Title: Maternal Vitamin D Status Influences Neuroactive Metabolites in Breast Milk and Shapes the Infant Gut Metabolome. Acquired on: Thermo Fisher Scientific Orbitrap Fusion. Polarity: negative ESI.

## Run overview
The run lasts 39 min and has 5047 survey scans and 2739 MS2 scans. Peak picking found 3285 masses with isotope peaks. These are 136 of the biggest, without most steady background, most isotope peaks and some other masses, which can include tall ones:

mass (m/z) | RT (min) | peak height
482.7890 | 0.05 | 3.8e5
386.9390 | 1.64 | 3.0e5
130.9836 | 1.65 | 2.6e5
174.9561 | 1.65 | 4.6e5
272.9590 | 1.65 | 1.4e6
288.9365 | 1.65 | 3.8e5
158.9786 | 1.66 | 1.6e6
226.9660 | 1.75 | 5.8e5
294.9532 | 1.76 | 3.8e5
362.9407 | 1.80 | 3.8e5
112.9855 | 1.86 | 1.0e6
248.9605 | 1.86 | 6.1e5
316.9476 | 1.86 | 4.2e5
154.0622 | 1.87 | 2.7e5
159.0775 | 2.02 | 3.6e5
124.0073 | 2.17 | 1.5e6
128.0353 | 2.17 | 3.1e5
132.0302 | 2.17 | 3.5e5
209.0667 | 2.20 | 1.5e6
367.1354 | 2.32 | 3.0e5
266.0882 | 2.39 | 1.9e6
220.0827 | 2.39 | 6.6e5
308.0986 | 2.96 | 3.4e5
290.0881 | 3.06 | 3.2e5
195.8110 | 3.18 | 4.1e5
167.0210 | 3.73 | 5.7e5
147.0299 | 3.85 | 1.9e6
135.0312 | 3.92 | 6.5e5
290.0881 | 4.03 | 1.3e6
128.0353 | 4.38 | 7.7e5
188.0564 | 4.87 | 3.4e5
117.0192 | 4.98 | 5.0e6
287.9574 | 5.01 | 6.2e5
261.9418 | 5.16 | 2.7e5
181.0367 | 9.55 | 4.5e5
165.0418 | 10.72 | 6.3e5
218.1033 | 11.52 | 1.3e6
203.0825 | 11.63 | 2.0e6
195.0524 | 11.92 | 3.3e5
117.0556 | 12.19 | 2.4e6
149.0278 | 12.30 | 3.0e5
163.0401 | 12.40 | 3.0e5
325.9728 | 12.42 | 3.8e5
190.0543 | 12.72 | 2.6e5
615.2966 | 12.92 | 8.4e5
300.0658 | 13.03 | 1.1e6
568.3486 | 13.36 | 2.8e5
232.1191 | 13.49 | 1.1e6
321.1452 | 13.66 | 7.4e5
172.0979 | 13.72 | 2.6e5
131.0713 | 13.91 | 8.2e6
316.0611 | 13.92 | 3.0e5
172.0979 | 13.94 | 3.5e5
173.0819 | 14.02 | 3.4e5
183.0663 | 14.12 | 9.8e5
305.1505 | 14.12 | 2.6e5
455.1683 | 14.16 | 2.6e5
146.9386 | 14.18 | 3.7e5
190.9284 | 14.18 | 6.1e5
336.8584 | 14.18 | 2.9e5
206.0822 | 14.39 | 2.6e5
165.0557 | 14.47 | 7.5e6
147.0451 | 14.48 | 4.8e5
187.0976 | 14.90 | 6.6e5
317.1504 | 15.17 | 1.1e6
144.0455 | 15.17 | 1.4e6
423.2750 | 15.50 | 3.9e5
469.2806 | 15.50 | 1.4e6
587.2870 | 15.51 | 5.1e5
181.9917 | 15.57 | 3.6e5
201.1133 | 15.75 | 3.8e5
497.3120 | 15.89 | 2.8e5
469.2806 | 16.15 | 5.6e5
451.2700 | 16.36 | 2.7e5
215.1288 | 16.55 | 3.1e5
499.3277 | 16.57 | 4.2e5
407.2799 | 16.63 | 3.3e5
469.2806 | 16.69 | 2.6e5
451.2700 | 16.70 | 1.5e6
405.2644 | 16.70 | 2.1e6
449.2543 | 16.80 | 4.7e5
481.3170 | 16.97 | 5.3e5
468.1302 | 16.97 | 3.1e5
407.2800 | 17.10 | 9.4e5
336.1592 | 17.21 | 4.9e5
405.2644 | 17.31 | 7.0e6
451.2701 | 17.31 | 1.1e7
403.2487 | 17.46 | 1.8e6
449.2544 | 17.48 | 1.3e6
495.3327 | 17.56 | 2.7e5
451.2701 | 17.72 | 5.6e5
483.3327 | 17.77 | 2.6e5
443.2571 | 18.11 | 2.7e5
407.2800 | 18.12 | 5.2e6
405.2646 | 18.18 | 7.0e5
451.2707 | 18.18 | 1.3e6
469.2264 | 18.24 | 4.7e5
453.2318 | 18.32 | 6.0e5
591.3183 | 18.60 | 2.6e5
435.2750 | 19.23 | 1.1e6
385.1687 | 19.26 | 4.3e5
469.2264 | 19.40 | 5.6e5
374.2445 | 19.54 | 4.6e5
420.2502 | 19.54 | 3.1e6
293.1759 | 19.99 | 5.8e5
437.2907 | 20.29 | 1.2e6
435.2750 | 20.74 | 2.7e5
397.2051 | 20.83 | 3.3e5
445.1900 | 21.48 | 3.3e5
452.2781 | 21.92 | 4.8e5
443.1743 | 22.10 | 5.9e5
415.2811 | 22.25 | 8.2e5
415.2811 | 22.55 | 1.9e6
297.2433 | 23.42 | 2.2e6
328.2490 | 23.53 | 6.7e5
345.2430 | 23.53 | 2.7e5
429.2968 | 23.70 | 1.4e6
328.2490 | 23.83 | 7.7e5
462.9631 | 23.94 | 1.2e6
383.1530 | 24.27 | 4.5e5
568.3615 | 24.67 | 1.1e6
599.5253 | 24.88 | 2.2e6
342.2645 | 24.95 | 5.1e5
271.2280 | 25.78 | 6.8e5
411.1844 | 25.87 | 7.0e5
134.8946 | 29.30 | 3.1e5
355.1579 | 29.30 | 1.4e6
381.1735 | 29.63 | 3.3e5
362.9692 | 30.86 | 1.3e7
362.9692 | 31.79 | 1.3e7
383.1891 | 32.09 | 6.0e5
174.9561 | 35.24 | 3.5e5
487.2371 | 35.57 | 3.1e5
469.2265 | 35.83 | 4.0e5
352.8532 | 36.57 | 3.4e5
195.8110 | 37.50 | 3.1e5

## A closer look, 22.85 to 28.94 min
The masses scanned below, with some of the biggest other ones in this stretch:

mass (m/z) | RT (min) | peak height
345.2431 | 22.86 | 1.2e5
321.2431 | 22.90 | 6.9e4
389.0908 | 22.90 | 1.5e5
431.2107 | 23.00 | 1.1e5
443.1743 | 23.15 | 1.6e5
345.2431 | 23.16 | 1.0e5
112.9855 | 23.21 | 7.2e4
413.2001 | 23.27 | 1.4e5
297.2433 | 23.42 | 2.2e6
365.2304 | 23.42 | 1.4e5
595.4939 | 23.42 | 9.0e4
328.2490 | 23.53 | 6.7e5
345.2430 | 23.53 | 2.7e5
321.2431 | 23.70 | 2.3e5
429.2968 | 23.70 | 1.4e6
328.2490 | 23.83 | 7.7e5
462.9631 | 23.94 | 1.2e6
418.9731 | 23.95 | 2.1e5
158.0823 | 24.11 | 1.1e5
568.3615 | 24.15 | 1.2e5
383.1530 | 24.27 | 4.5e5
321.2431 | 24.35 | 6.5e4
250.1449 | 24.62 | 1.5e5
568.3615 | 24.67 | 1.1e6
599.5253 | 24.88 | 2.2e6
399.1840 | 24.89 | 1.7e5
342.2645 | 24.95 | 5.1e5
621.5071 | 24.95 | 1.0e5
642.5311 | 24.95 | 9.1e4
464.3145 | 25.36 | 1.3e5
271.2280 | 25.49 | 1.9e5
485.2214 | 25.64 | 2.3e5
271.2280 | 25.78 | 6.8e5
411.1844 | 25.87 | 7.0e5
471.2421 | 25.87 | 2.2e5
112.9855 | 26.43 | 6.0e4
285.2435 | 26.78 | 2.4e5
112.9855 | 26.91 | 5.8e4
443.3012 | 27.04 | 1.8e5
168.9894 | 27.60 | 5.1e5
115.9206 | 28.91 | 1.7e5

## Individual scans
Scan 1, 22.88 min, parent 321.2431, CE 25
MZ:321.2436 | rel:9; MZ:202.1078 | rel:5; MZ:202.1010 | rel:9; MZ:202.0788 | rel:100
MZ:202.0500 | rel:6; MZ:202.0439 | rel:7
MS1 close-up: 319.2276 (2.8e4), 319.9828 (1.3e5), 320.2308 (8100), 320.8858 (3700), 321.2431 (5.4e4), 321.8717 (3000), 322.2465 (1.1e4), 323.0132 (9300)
Best ion formula, uncertain: C20H33O3-. Much of the strong signal is not assigned to this ion.

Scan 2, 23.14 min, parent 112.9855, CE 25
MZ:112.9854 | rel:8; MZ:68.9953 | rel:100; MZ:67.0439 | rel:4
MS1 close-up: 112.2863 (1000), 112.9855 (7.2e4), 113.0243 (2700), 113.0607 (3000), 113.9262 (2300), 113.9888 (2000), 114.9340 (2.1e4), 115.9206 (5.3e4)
Ion C2F3O2-, likely [M-H]- of C2HF3O2; structure open. (p = 0.98). Class: Carboxylic acids and derivatives.
Assigned peaks:
- 68.9953 CF3- (CO2 lost)
- 112.9854 precursor
Possible structures for C2HF3O2 [M-H]- (probability):
- Trifluoroacetic acid, O=C(O)C(F)(F)F: 50%
- 2,2-difluoro-2-hydroxyacetyl fluoride, O=C(F)C(O)(F)F: 10%
- difluoromethyl carbonofluoridate, O=C(F)OC(F)F: 5%
- none of these: 35%

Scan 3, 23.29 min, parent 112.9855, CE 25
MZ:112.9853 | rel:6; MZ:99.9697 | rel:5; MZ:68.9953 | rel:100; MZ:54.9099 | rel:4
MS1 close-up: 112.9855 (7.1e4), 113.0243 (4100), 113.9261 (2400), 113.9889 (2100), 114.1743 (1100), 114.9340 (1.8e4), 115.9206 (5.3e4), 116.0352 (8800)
Ion C2F3O2-, likely [M-H]- of C2HF3O2; structure open. (p = 0.98). Class: Carboxylic acids and derivatives.
Assigned peaks:
- 68.9953 CF3- (CO2 lost)
- 112.9853 precursor
Possible structures for C2HF3O2 [M-H]- (probability):
- Trifluoroacetic acid, O=C(O)C(F)(F)F: 48%
- 2,2-difluoro-2-hydroxyacetyl fluoride, O=C(F)C(O)(F)F: 10%
- difluoromethyl carbonofluoridate, O=C(F)OC(F)F: 5%
- none of these: 37%

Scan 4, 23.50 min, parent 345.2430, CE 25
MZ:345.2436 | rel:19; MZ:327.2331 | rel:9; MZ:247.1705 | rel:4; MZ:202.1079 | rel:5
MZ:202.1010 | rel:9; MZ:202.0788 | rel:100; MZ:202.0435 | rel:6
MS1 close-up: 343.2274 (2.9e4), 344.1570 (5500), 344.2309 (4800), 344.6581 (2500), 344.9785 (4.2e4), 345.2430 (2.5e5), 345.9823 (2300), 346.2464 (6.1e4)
Ion C22H33O3-, likely [M-H]- of C22H34O3; structure open. Much of the strong signal is not assigned to this ion.

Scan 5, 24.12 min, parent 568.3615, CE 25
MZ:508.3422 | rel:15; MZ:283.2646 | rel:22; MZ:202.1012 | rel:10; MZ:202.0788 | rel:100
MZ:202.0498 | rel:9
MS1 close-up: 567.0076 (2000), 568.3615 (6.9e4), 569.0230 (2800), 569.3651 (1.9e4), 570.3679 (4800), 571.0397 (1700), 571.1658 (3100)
lysophosphatidylcholine; LPC 18:0; C26H54NO7P; [M+HCOO]-.
Assigned peaks:
- 202.0498 C11H8NO3-
- 283.2646 C18H35O2-

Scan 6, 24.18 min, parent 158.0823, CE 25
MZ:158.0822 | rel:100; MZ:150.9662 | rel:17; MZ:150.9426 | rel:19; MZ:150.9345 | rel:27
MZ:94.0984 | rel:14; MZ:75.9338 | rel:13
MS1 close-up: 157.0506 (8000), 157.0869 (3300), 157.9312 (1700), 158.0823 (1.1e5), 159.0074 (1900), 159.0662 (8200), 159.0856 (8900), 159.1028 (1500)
Best ion formula, uncertain: C7H12NO3-.

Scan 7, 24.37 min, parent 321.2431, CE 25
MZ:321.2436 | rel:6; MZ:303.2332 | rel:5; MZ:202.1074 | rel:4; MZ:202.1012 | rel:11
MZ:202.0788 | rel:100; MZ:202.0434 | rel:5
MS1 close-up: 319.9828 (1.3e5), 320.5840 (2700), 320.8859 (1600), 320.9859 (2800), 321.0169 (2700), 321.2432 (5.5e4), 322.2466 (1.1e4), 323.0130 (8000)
Best ion formula, uncertain: C20H33O3-. Much of the strong signal is not assigned to this ion.

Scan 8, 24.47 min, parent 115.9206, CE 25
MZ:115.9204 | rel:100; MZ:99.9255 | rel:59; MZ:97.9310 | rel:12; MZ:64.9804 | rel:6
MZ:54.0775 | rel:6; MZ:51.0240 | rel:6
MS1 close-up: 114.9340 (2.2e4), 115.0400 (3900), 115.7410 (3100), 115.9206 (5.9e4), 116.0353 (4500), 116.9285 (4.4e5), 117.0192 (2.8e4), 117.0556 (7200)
Likely inorganic or metal-containing ion. (p = 0.65)

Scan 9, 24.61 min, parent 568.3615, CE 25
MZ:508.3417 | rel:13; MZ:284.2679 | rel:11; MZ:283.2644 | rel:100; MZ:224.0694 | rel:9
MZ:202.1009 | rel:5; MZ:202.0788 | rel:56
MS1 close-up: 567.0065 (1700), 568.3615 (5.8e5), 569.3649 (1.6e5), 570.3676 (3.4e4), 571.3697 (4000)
Fragments are those of a lysophosphatidylcholine. Mass fits LPC 18:0, C26H54NO7P, as [M+HCOO]-.
Assigned peaks:
- 224.0694 C7H15NO5P-
- 283.2644 C18H35O2-
- 508.3417 C25H51NO7P- (C2H4O2 lost)

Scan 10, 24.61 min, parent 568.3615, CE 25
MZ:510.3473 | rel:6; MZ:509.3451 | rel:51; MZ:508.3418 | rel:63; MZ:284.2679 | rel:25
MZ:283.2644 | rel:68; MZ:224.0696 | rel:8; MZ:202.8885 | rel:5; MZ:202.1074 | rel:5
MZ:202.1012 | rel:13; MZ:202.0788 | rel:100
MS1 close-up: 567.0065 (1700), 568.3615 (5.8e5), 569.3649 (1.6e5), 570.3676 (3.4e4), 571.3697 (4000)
Fragments are those of a lysophosphatidylcholine. Mass fits LPC 18:0, C26H54NO7P, as [M+HCOO]-.
Assigned peaks:
- 224.0696 C7H15NO5P-
- 283.2644 C18H35O2-
- 508.3418 C25H51NO7P- (C2H4O2 lost)

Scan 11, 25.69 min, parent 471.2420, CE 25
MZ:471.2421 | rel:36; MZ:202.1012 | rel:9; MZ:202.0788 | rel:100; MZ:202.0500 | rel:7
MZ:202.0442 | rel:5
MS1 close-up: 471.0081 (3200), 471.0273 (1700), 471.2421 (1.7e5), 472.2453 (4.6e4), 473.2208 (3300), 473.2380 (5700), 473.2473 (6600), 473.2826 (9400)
Best ion formula, uncertain: C24H39O7S-. (p = 0.50).
Possible structures for C24H40O7S [M-H]- (probability):
- Chenodeoxycholic acid sulfate, CC(CCC(=O)O)C1CCC2C3C(OS(=O)(=O)O)CC4CC(O)CCC4(C)C3CCC12C: 8%
- deoxycholic acid 12-sulfate, CC(CCC(=O)O)C1CCC2C3CCC4CC(O)CCC4(C)C3CC(OS(=O)(=O)O)C12C: 7%
- deoxycholic acid sulfate, CC(CCC(=O)OS(=O)(=O)O)C1CCC2C3C(O)CC4CCCCC4(C)C3CC(O)C12C: 5%
- CC(CCC(=O)O)C1CCC2C3CCC4CC(OS(=O)(=O)O)CCC4(C)C3CC(O)C12C: 3%
- none of these: 77%

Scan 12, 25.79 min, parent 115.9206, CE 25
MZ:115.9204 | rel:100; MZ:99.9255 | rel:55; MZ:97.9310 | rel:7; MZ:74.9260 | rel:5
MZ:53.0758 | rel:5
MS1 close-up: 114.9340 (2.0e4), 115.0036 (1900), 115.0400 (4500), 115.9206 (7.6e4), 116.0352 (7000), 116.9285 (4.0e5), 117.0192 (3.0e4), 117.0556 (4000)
Likely inorganic or metal-containing ion. (p = 0.65)

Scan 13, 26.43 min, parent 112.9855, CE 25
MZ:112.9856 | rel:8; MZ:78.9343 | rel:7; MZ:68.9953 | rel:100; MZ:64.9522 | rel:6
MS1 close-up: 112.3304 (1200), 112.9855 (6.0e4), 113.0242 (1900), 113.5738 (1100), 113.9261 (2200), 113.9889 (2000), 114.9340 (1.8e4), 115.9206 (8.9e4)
Ion C2F3O2-, likely [M-H]- of C2HF3O2; structure open. (p = 0.98). Class: Carboxylic acids and derivatives.
Assigned peaks:
- 68.9953 CF3- (CO2 lost)
- 112.9856 precursor
Possible structures for C2HF3O2 [M-H]- (probability):
- Trifluoroacetic acid, O=C(O)C(F)(F)F: 48%
- 2,2-difluoro-2-hydroxyacetyl fluoride, O=C(F)C(O)(F)F: 10%
- difluoromethyl carbonofluoridate, O=C(F)OC(F)F: 5%
- none of these: 37%

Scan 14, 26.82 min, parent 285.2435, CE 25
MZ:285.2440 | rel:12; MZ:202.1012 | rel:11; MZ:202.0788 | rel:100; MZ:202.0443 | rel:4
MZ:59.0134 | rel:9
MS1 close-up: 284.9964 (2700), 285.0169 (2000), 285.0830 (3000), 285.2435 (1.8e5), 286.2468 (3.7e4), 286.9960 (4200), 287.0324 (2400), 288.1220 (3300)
Best ion formula, uncertain: C17H33O3-. Much of the strong signal is not assigned to this ion.

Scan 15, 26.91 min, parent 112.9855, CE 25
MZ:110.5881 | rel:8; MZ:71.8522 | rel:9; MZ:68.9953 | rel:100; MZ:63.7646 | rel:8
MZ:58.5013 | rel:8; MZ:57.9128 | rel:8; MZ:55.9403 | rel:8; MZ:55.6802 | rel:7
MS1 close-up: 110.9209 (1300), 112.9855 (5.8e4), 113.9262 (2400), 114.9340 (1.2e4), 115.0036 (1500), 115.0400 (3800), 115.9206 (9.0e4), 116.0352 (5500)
Tentatively Trifluoroacetic acid, O=C(O)C(F)(F)F (C2HF3O2, [M-H]-). (p = 0.51). Class: Carboxylic acids and derivatives.
Assigned peaks:
- 68.9953 CF3- (CO2 lost)
Possible structures for C2HF3O2 [M-H]- (probability):
- Trifluoroacetic acid, O=C(O)C(F)(F)F: 51%
- 2,2-difluoro-2-hydroxyacetyl fluoride, O=C(F)C(O)(F)F: 10%
- 3,3,4-trifluorodioxetane, FC1OOC1(F)F: 5%
- none of these: 34%

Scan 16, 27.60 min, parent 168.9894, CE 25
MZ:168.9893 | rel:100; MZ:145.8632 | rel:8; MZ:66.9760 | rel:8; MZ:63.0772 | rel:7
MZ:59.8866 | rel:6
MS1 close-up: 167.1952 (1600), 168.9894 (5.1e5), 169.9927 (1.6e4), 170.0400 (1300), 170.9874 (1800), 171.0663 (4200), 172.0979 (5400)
Likely inorganic or metal-containing ion. (p = 0.65)

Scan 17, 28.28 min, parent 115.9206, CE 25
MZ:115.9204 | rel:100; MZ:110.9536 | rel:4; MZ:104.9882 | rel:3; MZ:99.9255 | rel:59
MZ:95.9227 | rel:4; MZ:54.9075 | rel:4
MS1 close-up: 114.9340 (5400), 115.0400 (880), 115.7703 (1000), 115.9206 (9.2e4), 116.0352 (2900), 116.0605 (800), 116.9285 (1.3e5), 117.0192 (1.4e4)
Likely inorganic or metal-containing ion. (p = 0.65)

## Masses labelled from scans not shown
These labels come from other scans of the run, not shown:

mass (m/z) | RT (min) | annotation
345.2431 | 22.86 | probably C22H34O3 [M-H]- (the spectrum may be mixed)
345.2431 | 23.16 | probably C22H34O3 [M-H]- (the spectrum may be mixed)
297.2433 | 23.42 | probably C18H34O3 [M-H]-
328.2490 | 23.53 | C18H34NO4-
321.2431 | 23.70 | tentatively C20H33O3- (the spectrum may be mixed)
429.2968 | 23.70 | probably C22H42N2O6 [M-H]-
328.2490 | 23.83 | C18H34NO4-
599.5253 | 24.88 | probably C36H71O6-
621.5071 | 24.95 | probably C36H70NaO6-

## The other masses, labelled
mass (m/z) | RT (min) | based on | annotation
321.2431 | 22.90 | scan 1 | tentatively C20H33O3- (the spectrum may be mixed)
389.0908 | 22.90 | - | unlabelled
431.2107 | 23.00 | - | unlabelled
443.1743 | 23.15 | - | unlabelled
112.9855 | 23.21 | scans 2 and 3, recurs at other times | probably C2HF3O2 [M-H]- (perhaps background, or a peak's tail)
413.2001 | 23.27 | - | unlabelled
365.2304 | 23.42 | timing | probably [M-H+HCOONa]- of the molecule that gives 297.2433 (C18H34O3)
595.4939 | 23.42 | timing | probably [2M-H]- of the molecule that gives 297.2433 (C18H34O3)
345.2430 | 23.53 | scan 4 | probably C22H34O3 [M-H]- (the spectrum may be mixed)
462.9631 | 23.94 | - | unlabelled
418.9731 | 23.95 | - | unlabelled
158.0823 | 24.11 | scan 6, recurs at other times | tentatively C7H12NO3- (perhaps background, or a peak's tail)
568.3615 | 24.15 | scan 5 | LPC 18:0, C26H54NO7P [M+HCOO]-
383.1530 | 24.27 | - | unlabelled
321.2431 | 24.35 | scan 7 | tentatively C20H33O3- (the spectrum may be mixed)
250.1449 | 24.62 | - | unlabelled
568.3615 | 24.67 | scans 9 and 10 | LPC 18:0, C26H54NO7P [M+HCOO]-
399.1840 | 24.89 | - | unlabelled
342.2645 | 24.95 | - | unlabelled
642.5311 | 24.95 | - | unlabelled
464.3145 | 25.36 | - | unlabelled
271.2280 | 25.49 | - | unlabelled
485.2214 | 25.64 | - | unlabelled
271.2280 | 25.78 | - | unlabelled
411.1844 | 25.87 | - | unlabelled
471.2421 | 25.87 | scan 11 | tentatively C24H39O7S-
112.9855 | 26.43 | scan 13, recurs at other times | probably C2HF3O2 [M-H]- (perhaps background, or a peak's tail)
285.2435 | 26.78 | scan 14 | tentatively C17H33O3- (the spectrum may be mixed)
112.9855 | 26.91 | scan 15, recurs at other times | tentatively Trifluoroacetic acid, C2HF3O2 [M-H]-, usually a lab contaminant (perhaps background, or a peak's tail)
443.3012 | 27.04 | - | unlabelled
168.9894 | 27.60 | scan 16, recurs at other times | probably an inorganic or metal-containing ion (perhaps background, or a peak's tail)
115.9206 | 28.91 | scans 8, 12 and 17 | probably an inorganic or metal-containing ion

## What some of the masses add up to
- At 23.42 min, 3 masses probably come from one molecule, C18H34O3: 297.2433 [M-H]-, 365.2304 [M-H+HCOONa]- and 595.4939 [2M-H]-.